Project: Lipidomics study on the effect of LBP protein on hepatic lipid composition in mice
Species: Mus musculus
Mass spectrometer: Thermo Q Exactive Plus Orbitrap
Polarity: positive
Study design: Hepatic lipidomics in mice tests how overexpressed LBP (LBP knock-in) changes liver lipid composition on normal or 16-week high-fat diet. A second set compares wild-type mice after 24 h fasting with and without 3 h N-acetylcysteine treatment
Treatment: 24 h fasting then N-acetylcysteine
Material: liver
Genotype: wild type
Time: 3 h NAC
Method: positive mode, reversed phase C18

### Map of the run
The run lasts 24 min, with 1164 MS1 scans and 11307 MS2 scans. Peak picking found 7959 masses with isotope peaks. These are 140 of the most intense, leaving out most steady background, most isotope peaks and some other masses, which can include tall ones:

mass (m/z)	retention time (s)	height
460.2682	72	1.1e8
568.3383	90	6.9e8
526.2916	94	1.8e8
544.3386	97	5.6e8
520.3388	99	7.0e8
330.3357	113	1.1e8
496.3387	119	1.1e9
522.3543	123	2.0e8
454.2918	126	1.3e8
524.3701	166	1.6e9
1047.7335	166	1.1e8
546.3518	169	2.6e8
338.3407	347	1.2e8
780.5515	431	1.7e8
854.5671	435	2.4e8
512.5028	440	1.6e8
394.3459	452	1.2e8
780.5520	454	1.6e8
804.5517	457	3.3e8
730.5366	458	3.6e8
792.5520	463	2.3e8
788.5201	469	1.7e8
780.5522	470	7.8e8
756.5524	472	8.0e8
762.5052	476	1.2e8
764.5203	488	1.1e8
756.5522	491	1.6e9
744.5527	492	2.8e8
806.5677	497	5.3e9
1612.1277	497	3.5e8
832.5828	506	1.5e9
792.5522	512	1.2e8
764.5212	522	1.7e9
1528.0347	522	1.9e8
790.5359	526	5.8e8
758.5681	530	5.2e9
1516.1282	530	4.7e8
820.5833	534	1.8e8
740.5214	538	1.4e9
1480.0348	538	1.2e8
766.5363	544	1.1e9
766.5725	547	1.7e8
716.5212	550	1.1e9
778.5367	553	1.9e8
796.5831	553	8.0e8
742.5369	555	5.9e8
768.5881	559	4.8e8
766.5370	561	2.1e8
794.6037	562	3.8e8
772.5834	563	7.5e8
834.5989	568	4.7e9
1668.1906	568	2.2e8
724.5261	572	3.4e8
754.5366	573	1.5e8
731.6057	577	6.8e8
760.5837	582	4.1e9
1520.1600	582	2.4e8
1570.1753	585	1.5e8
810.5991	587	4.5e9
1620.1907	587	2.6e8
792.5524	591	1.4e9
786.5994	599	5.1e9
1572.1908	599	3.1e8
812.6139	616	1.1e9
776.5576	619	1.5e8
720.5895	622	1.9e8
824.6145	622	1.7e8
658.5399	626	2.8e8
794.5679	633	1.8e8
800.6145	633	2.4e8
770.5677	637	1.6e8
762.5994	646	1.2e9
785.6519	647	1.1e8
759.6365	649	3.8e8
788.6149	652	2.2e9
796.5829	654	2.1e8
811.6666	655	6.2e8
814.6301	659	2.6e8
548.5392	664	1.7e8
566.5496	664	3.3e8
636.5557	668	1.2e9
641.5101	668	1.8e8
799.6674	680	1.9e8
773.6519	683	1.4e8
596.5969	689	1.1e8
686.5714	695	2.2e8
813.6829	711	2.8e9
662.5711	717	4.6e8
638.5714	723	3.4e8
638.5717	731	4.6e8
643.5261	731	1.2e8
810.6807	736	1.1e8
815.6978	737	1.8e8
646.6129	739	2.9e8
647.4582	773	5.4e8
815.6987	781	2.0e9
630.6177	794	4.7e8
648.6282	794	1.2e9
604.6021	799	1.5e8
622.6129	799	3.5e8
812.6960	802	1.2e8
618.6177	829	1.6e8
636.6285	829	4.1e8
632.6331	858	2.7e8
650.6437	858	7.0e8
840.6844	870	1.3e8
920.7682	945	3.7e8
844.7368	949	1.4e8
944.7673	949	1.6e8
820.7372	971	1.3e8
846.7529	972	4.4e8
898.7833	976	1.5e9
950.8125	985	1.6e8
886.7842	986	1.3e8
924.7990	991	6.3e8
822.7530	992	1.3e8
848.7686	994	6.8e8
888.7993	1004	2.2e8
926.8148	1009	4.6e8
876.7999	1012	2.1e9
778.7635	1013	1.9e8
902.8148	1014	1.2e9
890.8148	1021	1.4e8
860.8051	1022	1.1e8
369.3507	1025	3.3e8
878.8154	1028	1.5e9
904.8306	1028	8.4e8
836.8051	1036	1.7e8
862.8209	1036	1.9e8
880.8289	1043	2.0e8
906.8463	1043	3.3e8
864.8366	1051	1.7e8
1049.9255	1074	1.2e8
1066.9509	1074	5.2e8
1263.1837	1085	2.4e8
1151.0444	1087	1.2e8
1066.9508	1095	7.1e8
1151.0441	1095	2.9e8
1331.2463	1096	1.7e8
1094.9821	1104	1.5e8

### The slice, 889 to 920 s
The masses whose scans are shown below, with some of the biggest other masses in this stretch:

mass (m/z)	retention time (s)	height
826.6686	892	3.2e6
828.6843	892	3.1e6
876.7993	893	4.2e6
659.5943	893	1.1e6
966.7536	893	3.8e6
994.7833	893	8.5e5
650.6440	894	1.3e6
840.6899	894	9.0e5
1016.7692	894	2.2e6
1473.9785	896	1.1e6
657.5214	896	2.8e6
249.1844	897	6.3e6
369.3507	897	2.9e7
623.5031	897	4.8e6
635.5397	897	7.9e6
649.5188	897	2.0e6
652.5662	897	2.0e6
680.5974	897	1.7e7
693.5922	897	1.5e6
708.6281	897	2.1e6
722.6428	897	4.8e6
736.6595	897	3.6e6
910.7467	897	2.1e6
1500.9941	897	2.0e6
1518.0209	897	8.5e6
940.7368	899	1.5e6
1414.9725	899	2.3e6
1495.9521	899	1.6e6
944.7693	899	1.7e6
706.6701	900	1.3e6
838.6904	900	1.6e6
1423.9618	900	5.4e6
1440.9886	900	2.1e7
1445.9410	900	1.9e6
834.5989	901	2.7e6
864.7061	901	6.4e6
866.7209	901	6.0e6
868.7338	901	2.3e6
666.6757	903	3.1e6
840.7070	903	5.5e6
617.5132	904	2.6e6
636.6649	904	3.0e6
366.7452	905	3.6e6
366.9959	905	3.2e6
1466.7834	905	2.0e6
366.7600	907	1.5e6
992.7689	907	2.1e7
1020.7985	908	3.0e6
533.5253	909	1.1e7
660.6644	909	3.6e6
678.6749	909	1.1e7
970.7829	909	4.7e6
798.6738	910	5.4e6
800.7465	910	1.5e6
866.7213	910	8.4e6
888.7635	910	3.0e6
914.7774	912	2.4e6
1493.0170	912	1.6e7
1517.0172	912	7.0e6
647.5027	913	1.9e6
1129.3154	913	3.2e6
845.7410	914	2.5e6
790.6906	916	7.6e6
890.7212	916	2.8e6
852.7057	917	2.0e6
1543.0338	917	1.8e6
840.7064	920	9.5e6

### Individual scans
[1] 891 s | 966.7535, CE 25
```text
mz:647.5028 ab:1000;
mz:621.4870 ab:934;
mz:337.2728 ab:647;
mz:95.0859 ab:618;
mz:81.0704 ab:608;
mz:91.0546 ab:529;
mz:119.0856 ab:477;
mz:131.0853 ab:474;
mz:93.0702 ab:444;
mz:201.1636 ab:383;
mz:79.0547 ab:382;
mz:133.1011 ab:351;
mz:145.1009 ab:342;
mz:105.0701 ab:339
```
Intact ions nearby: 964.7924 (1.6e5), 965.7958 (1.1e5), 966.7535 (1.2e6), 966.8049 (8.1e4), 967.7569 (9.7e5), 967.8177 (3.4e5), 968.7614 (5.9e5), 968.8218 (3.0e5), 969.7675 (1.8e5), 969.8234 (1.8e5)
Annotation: [M+NH4]+ of TG 60:13, C63H96O6 (rule-based lipid annotation). Only the total of carbons and double bonds is known.
Annotated peaks:
- 79.0547: C6H7+
- 81.0704: C6H9+
- 91.0546: C7H7+
- 93.0702: C7H9+
- 95.0859: C7H11+
- 105.0701: C8H9+
- 119.0856: C9H11+
- 131.0853: C10H11+
- 133.1011: C10H13+
- 145.1009: C11H13+
- 201.1636: C15H21+
- 337.2728: C21H37O3+
- 621.4870: C41H65O4+
- 647.5028: C43H67O4+

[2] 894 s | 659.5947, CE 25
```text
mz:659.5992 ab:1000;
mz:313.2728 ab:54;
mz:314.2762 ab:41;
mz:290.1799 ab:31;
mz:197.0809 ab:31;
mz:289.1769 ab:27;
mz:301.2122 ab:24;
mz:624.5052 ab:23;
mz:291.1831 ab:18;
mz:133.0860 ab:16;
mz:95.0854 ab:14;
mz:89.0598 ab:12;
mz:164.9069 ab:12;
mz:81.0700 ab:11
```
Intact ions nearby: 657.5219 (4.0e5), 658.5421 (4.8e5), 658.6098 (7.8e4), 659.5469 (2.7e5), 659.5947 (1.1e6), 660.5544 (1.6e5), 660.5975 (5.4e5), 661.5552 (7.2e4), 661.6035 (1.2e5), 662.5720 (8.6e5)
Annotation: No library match. No formula scored well. Fragments with one fitting formula: 95.0854 C7H11+, 89.0598 C4H9O2+, 81.0700 C6H9+. Often a marker: 89.0598 (polyethylene glycol unit); isomers are possible.

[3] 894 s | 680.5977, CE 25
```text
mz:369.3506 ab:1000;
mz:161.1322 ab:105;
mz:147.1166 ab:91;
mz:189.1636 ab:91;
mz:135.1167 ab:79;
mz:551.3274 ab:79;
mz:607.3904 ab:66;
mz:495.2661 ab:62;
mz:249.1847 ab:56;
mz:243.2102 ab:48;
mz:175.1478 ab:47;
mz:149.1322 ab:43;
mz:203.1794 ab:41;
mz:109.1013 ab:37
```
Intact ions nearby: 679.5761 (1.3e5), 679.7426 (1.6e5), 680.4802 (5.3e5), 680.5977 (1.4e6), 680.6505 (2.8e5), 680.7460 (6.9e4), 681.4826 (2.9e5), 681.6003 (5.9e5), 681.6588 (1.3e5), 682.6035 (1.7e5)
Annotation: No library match. Candidate ion formulas, none certain: C45H78NO3+ 0.76. If right, neutral C45H74O3, [M+NH4]+. Under C45H78NO3+: fragment formulas: 369.3506 C27H45+, 249.1847 C16H25O2+, 243.2102 C18H27+, 203.1794 C15H23+, 189.1636 C14H21+, 175.1478 C13H19+, 161.1322 C12H17+, 149.1322 C11H17+, 147.1166 C11H15+, 135.1167 C10H15+.

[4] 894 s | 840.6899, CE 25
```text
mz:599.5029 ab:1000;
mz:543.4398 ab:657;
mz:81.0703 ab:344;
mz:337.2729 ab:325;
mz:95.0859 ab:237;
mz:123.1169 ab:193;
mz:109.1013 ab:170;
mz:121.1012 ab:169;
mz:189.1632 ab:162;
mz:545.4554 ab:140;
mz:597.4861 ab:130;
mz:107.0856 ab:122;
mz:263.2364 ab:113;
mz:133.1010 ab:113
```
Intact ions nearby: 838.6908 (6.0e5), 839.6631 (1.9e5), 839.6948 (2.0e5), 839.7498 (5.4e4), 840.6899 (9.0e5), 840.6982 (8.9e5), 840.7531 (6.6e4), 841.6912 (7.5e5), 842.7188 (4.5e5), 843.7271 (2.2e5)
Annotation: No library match. No formula scored well. Fragments with one fitting formula: 133.1010 C10H13+, 123.1169 C9H15+, 121.1012 C9H13+, 109.1013 C8H13+, 107.0856 C8H11+, 95.0859 C7H11+, 81.0703 C6H9+. The spectrum may be mixed.

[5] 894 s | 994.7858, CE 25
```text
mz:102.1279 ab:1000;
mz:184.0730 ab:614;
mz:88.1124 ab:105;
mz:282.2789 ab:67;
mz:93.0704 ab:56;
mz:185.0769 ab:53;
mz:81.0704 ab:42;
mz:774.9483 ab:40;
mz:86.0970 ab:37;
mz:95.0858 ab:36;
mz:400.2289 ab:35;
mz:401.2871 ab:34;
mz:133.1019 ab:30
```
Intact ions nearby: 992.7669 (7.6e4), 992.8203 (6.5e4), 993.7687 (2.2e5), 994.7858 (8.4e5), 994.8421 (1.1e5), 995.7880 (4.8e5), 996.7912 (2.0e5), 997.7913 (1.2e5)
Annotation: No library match. No formula scored well. Fragments with one fitting formula: 102.1279 C6H16N+, 93.0704 C7H9+, 88.1124 C5H14N+.

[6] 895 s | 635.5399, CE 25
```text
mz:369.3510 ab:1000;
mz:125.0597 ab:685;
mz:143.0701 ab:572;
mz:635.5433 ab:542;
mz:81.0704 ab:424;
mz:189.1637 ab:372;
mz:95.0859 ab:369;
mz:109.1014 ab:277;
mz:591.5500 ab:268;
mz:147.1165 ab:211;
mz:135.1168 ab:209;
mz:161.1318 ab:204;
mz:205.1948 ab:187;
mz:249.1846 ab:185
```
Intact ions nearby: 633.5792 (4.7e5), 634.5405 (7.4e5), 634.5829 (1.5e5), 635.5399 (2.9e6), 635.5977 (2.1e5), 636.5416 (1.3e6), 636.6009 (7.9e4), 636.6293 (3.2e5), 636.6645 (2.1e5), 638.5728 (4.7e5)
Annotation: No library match. Candidate ion formulas, none certain: C43H71O3+ 0.90. If right, neutral C43H70O3, [M+H]+. Under C43H71O3+: peaks explained: 591.5500 C42H71O+, 369.3510 C27H45+, 249.1846 C16H25O2+, 205.1948 C15H25+, 189.1637 C14H21+, 147.1165 C11H15+, 143.0701 C7H11O3+, 135.1168 C10H15+, 125.0597 C7H9O2+, 109.1014 C8H13+, 95.0859 C7H11+, 81.0704 C6H9+.

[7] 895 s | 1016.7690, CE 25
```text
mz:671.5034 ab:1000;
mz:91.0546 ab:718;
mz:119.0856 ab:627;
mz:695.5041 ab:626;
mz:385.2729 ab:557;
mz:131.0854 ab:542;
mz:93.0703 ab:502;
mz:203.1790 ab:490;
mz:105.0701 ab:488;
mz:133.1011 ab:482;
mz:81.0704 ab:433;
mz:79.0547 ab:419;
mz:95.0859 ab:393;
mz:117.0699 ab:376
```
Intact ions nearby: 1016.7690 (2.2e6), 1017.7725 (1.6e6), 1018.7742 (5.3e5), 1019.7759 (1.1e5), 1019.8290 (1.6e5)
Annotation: Composition C67H102NO6+; not identified further. (p = 0.98). Likely class: Glycerolipids.
Annotated peaks:
- 79.0547: C6H7+
- 81.0704: C6H9+
- 91.0546: C7H7+
- 93.0703: C7H9+
- 95.0859: C7H11+
- 105.0701: C8H9+
- 117.0699: C9H9+
- 119.0856: C9H11+
- 131.0854: C10H11+
- 133.1011: C10H13+
- 203.1790: C15H23+
- 385.2729: C25H37O3+
- 671.5034: C45H67O4+
- 695.5041: C47H67O4+

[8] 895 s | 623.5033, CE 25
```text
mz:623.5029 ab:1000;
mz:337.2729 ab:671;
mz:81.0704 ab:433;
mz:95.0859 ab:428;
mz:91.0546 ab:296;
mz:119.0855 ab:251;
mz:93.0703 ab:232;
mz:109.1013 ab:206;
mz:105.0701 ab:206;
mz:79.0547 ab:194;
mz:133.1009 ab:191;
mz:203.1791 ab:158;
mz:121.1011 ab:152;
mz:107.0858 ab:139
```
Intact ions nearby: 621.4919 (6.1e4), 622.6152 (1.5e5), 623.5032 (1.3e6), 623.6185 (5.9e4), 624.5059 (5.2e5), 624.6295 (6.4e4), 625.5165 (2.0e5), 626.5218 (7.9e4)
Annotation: Composition C41H67O4+; not identified further. (p = 0.93). Likely class: Glycerolipids.
Annotated peaks:
- 79.0547: C6H7+
- 81.0704: C6H9+
- 91.0546: C7H7+
- 93.0703: C7H9+
- 95.0859: C7H11+
- 105.0701: C8H9+
- 107.0858: C8H11+
- 109.1013: C8H13+
- 119.0855: C9H11+
- 121.1011: C9H13+
- 133.1009: C10H13+
- 203.1791: C15H23+
- 337.2729: C21H37O3+
- 623.5029: C41H67O4+ (precursor)

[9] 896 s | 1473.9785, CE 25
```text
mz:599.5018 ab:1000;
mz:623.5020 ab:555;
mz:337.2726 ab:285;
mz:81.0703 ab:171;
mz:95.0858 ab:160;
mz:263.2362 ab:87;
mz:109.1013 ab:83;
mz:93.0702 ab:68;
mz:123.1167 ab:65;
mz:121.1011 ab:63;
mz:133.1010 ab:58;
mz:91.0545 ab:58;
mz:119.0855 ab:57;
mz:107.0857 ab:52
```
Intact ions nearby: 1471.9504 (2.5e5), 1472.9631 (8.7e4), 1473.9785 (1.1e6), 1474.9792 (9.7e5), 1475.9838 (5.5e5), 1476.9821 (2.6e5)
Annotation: Composition C83H143O17P2+; not identified further. Some main peaks are unassigned, so the spectrum may be mixed.

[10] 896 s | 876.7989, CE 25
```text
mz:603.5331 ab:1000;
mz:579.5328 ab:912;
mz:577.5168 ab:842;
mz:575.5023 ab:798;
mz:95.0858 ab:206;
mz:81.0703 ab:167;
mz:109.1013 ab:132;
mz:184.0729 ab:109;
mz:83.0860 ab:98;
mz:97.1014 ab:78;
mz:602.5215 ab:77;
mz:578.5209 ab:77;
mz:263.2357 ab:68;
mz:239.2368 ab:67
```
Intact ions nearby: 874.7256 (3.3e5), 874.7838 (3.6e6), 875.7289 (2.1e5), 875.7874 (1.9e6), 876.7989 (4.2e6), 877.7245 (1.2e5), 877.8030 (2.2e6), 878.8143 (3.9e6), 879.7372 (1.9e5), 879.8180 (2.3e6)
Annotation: triacylglycerol; TG 52:2; C55H102O6; [M+NH4]+.
Annotated peaks:
- 81.0703: C6H9+
- 83.0860: C6H11+
- 95.0858: C7H11+
- 97.1014: C7H13+
- 109.1013: C8H13+
- 239.2368: C16H31O+
- 575.5023: C37H67O4+
- 603.5331: C39H71O4+

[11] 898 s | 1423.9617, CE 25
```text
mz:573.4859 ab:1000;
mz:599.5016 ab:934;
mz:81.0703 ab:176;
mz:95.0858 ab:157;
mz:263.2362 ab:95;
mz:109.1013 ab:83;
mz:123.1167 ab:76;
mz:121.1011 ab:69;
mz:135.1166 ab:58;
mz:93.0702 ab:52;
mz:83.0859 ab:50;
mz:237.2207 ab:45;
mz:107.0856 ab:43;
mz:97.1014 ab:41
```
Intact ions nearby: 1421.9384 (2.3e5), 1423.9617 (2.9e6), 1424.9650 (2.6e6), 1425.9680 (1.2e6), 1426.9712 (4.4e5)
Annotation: Composition C79H141O17P2+; not identified further. Some main peaks are unassigned, so the spectrum may be mixed.

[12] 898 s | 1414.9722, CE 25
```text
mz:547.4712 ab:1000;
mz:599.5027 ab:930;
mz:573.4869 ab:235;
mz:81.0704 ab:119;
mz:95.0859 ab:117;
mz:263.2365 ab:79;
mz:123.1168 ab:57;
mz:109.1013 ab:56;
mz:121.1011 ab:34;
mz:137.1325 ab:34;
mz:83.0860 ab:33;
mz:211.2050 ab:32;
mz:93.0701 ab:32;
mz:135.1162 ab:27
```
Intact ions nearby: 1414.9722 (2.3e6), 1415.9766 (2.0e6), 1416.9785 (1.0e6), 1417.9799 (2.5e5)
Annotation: Ion formula probably C77H142NO17P2+. Some main peaks are unassigned, so the spectrum may be mixed.

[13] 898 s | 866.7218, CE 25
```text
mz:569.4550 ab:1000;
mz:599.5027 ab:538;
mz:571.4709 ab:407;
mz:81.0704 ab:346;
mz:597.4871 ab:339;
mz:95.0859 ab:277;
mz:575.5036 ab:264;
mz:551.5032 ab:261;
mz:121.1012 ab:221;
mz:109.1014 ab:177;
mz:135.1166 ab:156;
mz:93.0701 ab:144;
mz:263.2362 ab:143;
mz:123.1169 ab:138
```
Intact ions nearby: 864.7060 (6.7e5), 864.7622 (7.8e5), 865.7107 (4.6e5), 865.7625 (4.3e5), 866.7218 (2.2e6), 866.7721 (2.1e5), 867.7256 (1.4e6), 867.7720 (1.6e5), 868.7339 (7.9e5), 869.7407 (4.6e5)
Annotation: Level 3: TG 52:7 | C55H92O6 | [M+NH4]+. Only the total of carbons and double bonds is known.
Annotated peaks:
- 81.0704: C6H9+
- 93.0701: C7H9+
- 95.0859: C7H11+
- 109.1014: C8H13+
- 121.1012: C9H13+
- 123.1169: C9H15+
- 135.1166: C10H15+
- 263.2362: C18H31O+
- 551.5032: C35H67O4+
- 569.4550: C37H61O4+
- 571.4709: C37H63O4+
- 575.5036: C37H67O4+
- 597.4871: C39H65O4+
- 599.5027: C39H67O4+

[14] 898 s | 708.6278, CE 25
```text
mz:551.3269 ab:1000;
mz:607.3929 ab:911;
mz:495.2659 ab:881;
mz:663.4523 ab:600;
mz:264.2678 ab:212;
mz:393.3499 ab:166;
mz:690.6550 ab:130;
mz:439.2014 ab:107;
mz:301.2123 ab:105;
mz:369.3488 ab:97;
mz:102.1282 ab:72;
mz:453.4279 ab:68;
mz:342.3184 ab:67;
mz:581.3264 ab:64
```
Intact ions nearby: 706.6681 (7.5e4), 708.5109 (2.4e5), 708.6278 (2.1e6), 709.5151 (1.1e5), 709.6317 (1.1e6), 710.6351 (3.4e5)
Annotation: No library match. No formula scored well. Fragments with one fitting formula: 102.1282 C6H16N+.

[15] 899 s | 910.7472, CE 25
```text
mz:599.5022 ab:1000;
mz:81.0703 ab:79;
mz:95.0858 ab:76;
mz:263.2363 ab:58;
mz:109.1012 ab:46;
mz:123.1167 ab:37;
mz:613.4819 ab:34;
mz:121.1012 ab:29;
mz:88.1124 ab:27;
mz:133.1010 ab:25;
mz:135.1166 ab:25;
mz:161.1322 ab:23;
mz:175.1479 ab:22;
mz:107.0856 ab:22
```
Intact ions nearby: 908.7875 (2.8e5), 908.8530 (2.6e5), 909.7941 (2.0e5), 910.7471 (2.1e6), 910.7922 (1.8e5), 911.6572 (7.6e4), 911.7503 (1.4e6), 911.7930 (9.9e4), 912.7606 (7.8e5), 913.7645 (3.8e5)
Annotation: Ion formula probably C57H100NO7+.
Annotated peaks:
- 81.0703: C6H9+
- 95.0858: C7H11+
- 109.1012: C8H13+
- 263.2363: C18H31O+
- 599.5022: C39H67O4+

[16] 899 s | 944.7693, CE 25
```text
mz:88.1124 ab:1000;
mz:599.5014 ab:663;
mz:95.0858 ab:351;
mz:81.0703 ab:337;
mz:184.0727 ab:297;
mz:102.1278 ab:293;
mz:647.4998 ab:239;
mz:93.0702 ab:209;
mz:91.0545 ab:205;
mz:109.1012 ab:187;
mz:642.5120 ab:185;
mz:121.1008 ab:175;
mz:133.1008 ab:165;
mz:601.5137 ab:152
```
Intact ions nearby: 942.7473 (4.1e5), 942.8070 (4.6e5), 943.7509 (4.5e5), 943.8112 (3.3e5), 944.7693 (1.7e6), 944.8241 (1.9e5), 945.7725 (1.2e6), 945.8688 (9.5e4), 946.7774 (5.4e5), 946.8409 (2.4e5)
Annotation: Ion formula probably C61H102NO6+. (p = 0.86). Likely class: Glycerolipids.
Annotated peaks:
- 81.0703: C6H9+
- 91.0545: C7H7+
- 93.0702: C7H9+
- 95.0858: C7H11+
- 109.1012: C8H13+
- 121.1008: C9H13+
- 133.1008: C10H13+
- 642.5120: C40H68NO5+

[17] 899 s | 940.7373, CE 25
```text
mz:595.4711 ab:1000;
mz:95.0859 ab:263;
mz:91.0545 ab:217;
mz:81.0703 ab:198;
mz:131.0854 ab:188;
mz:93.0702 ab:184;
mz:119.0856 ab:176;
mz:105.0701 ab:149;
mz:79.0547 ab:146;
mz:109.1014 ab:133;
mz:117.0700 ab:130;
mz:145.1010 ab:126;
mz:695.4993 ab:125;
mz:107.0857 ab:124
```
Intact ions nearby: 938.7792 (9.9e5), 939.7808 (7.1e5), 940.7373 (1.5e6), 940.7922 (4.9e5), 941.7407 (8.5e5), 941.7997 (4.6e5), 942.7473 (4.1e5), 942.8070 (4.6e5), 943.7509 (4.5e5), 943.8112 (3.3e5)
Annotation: Likely formula C61H94O6 ([M+NH4]+, ion C61H98NO6+). (p = 0.97). Likely class: Glycerolipids.
Annotated peaks:
- 79.0547: C6H7+
- 81.0703: C6H9+
- 91.0545: C7H7+
- 93.0702: C7H9+
- 95.0859: C7H11+
- 105.0701: C8H9+
- 107.0857: C8H11+
- 109.1014: C8H13+
- 117.0700: C9H9+
- 119.0856: C9H11+
- 131.0854: C10H11+
- 145.1010: C11H13+
- 595.4711: C39H63O4+

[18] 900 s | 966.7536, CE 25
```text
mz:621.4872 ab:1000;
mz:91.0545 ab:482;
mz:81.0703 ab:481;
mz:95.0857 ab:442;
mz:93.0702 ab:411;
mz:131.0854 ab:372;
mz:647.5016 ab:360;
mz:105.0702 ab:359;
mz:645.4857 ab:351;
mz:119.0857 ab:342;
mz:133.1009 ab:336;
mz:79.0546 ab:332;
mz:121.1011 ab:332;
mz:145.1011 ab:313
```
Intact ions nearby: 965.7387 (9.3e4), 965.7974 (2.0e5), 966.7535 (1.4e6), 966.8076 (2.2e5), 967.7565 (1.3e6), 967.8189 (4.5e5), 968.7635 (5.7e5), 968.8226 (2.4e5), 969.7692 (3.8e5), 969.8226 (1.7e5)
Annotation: Likely formula C63H96O6 ([M+NH4]+, ion C63H100NO6+). (p = 0.97). Likely class: Glycerolipids.
Annotated peaks:
- 79.0546: C6H7+
- 81.0703: C6H9+
- 91.0545: C7H7+
- 93.0702: C7H9+
- 95.0857: C7H11+
- 105.0702: C8H9+
- 119.0857: C9H11+
- 121.1011: C9H13+
- 131.0854: C10H11+
- 133.1009: C10H13+
- 145.1011: C11H13+
- 621.4872: C41H65O4+
- 647.5016: C43H67O4+

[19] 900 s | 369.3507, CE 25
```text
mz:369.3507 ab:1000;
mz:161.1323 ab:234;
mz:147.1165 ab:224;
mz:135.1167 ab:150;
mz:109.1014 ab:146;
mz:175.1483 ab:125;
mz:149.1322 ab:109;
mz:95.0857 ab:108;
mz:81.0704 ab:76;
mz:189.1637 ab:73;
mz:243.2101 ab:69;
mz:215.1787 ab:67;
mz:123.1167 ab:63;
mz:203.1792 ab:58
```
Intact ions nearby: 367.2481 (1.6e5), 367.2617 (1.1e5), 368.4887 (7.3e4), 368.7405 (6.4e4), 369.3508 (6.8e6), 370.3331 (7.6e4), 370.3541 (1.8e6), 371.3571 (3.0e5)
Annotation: Composition C27H45+; not identified further. (p = 1.00).
Annotated peaks:
- 81.0704: C6H9+
- 95.0857: C7H11+
- 109.1014: C8H13+
- 123.1167: C9H15+
- 135.1167: C10H15+
- 147.1165: C11H15+
- 149.1322: C11H17+
- 161.1323: C12H17+
- 175.1483: C13H19+ loss of C14H26
- 189.1637: C14H21+ loss of C13H24
- 203.1792: C15H23+ loss of C12H22
- 243.2101: C18H27+ loss of C9H18
- 369.3507: C27H45+ (precursor)

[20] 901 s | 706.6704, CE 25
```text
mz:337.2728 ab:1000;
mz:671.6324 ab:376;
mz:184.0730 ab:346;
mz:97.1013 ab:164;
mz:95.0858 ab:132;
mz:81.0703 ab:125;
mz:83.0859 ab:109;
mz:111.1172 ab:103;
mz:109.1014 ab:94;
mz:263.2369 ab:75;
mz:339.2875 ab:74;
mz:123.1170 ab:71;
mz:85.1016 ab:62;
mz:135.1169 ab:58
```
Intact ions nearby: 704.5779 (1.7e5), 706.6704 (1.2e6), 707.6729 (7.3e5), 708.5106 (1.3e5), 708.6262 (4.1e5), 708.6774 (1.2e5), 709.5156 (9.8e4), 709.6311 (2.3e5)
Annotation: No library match. No formula scored well. Fragments with one fitting formula: 135.1169 C10H15+, 123.1170 C9H15+, 111.1172 C8H15+, 109.1014 C8H13+, 97.1013 C7H13+, 95.0858 C7H11+, 85.1016 C6H13+, 83.0859 C6H11+, 81.0703 C6H9+.

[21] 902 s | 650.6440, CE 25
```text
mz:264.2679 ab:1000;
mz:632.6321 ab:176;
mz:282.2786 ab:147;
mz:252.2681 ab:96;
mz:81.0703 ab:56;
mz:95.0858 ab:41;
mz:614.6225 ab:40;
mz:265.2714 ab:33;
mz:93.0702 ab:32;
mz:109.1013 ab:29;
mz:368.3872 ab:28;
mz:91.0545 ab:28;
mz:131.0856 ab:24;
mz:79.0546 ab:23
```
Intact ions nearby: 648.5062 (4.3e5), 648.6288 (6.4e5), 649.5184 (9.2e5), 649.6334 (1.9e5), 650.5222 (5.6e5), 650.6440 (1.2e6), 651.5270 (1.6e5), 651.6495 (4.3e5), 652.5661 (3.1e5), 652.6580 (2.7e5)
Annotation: Lipid: Cer 18:1;O2/24:0 (C42H83NO3, [M+H]+). Double-bond positions are not determined.
Annotated peaks:
- 81.0703: C6H9+
- 95.0858: C7H11+
- 252.2681: C17H34N+
- 264.2679: C18H34N+
- 282.2786: C18H36NO+

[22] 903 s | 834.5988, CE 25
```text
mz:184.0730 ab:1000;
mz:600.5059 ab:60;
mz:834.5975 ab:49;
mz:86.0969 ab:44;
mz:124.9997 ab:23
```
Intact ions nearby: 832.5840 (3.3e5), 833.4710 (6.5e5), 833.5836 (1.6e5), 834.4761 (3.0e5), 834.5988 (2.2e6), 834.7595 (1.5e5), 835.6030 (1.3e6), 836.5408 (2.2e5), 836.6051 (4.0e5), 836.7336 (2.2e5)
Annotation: Likely formula C48H84NO8P ([M+H]+, ion C48H85NO8P+). (p = 1.00). Likely class: Glycerophospholipids.
Annotated peaks:
- 86.0969: C5H12N+
- 184.0730: C5H15NO4P+
- 834.5975: C48H85NO8P+ (precursor)

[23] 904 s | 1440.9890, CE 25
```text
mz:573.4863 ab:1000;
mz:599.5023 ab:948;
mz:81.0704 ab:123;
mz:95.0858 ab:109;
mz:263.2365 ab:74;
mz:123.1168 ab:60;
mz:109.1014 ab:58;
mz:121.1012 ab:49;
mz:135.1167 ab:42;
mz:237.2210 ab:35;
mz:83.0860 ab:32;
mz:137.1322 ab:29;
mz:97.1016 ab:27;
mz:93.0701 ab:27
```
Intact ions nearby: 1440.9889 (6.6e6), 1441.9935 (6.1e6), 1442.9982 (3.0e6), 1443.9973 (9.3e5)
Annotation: Appears at about the same time as scan 11, and together they fit one molecule, C79H140O17P2, as [M+H]+ there and [M+NH4]+ here. The ion is then C79H144NO17P2+.

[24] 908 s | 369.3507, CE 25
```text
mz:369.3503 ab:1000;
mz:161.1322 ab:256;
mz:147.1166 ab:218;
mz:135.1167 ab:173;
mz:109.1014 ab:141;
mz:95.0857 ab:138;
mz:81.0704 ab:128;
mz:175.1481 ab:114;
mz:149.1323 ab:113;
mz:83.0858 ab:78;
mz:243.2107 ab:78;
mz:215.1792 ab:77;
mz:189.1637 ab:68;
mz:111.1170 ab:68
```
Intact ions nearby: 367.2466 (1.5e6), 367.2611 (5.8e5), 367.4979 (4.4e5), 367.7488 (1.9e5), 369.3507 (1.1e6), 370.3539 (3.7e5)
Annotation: Composition C27H45+; not identified further. (p = 1.00). Likely class: Steroids and steroid derivatives.
Annotated peaks:
- 81.0704: C6H9+
- 83.0858: C6H11+
- 95.0857: C7H11+
- 109.1014: C8H13+
- 111.1170: C8H15+
- 135.1167: C10H15+
- 147.1166: C11H15+
- 149.1323: C11H17+
- 161.1322: C12H17+
- 175.1481: C13H19+ loss of C14H26
- 189.1637: C14H21+ loss of C13H24
- 215.1792: C16H23+ loss of C11H22
- 243.2107: C18H27+ loss of C9H18
- 369.3503: C27H45+ (precursor)

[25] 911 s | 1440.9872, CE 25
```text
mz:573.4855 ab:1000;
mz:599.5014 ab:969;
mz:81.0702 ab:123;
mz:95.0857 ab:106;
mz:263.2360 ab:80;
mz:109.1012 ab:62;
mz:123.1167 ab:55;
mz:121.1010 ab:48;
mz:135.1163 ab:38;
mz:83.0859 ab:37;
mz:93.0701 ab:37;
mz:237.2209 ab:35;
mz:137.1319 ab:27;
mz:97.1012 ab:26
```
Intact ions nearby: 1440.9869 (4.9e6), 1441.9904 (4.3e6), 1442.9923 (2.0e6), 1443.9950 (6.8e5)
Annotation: This mass peaks at the same time as that of scan 11, and the two masses fit one molecule, C79H140O17P2, as [M+H]+ there and [M+NH4]+ here. That would make the ion C79H144NO17P2+.

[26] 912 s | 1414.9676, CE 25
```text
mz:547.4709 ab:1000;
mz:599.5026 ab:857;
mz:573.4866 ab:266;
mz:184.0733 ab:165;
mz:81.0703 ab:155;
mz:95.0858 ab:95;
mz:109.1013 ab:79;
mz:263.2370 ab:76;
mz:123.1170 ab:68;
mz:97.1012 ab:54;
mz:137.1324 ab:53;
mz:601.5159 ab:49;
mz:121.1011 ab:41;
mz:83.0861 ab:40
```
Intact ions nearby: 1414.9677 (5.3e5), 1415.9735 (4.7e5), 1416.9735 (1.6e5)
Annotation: Ion formula probably C77H142NO17P2+. Some main peaks are unassigned, so the spectrum may be mixed.

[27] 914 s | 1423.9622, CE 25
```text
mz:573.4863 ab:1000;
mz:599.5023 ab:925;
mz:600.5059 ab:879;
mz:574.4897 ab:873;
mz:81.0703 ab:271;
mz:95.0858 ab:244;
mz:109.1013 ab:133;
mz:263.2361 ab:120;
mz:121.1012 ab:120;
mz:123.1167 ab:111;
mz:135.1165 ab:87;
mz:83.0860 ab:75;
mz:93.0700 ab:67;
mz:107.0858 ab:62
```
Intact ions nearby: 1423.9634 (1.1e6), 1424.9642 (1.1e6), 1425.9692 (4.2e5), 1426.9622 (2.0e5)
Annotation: Composition C79H141O17P2+; not identified further. Some main peaks are unassigned, so the spectrum may be mixed.

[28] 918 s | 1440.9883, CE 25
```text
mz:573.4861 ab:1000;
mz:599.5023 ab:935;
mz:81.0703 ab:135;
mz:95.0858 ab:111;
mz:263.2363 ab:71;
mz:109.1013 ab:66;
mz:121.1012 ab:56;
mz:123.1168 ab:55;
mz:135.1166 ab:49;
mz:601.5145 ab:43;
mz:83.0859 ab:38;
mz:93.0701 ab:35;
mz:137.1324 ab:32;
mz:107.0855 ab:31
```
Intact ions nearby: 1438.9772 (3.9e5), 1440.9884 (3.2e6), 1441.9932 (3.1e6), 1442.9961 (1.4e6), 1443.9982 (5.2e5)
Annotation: This mass peaks at the same time as that of scan 11, and together they fit one molecule, C79H140O17P2, as [M+H]+ there and [M+NH4]+ here. That would make the ion C79H144NO17P2+.

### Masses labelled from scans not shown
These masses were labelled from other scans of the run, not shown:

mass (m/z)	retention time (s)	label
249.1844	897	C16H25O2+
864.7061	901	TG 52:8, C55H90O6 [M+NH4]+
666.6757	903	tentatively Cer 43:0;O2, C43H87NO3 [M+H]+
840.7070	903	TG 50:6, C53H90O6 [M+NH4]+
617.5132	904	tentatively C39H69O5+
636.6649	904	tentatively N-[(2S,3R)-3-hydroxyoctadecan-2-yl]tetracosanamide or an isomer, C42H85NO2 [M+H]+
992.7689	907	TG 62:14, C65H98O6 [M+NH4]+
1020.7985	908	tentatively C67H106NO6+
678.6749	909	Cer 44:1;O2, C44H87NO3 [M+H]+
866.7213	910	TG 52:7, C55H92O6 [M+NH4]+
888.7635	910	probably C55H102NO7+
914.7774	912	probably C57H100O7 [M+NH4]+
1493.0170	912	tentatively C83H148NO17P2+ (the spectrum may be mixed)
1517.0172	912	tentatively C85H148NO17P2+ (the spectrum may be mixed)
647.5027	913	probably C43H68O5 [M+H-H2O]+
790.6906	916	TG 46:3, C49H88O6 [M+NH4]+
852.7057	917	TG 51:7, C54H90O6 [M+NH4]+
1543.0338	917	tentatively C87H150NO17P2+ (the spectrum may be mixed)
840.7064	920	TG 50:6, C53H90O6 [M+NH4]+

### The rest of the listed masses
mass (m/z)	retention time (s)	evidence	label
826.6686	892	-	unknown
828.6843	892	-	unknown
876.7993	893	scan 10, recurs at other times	TG 52:2, C55H102O6 [M+NH4]+ (perhaps background, or a peak's tail)
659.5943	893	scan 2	unknown
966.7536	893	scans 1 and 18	TG 60:13, C63H96O6 [M+NH4]+
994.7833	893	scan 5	unknown
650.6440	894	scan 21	Cer 18:1;O2/24:0, C42H83NO3 [M+H]+
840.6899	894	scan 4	unknown
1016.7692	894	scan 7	C67H102NO6+
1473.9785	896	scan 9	probably C83H143O17P2+ (the spectrum may be mixed)
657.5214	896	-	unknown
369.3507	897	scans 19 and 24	C27H45+
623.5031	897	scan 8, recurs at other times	C41H67O4+ (perhaps background, or a peak's tail)
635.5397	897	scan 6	unknown
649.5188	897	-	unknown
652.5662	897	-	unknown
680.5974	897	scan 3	unknown
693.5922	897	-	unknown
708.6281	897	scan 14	unknown
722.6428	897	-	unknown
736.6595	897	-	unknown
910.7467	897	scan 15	tentatively C57H100NO7+
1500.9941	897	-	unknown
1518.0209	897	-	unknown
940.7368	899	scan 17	probably C61H94O6 [M+NH4]+
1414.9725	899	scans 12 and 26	tentatively C77H142NO17P2+ (the spectrum may be mixed)
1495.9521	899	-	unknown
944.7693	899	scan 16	tentatively C61H102NO6+
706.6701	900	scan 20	unknown
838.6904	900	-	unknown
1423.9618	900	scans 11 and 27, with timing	probably [M+H]+ of the molecule that gives 1440.9886 (tentatively C79H140O17P2)
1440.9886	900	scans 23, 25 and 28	tentatively C79H144NO17P2+ (the spectrum may be mixed), which with 1423.9618 and 1445.9410 fits [M+NH4]+ of C79H140O17P2
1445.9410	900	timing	probably [M+Na]+ of the molecule that gives 1440.9886 (tentatively C79H140O17P2)
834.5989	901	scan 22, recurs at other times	probably C48H84NO8P [M+H]+ (perhaps background, or a peak's tail)
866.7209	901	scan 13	TG 52:7, C55H92O6 [M+NH4]+
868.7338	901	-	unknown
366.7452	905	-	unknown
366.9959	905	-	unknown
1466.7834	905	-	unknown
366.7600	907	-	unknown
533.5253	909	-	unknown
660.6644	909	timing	probably [M+H-H2O]+ of the molecule that gives 678.6749 (Cer 44:1;O2)
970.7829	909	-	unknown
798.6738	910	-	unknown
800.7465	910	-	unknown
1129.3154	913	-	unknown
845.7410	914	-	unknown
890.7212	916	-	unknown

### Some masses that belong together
- At 900 s, 3 masses probably come from one molecule, C79H140O17P2: 1440.9886 [M+NH4]+, 1423.9618 [M+H]+ and 1445.9410 [M+Na]+.
- At 909 s, 2 masses probably come from one molecule, Cer 44:1;O2 (C44H87NO3): 678.6749 [M+H]+ and 660.6644 [M+H-H2O]+.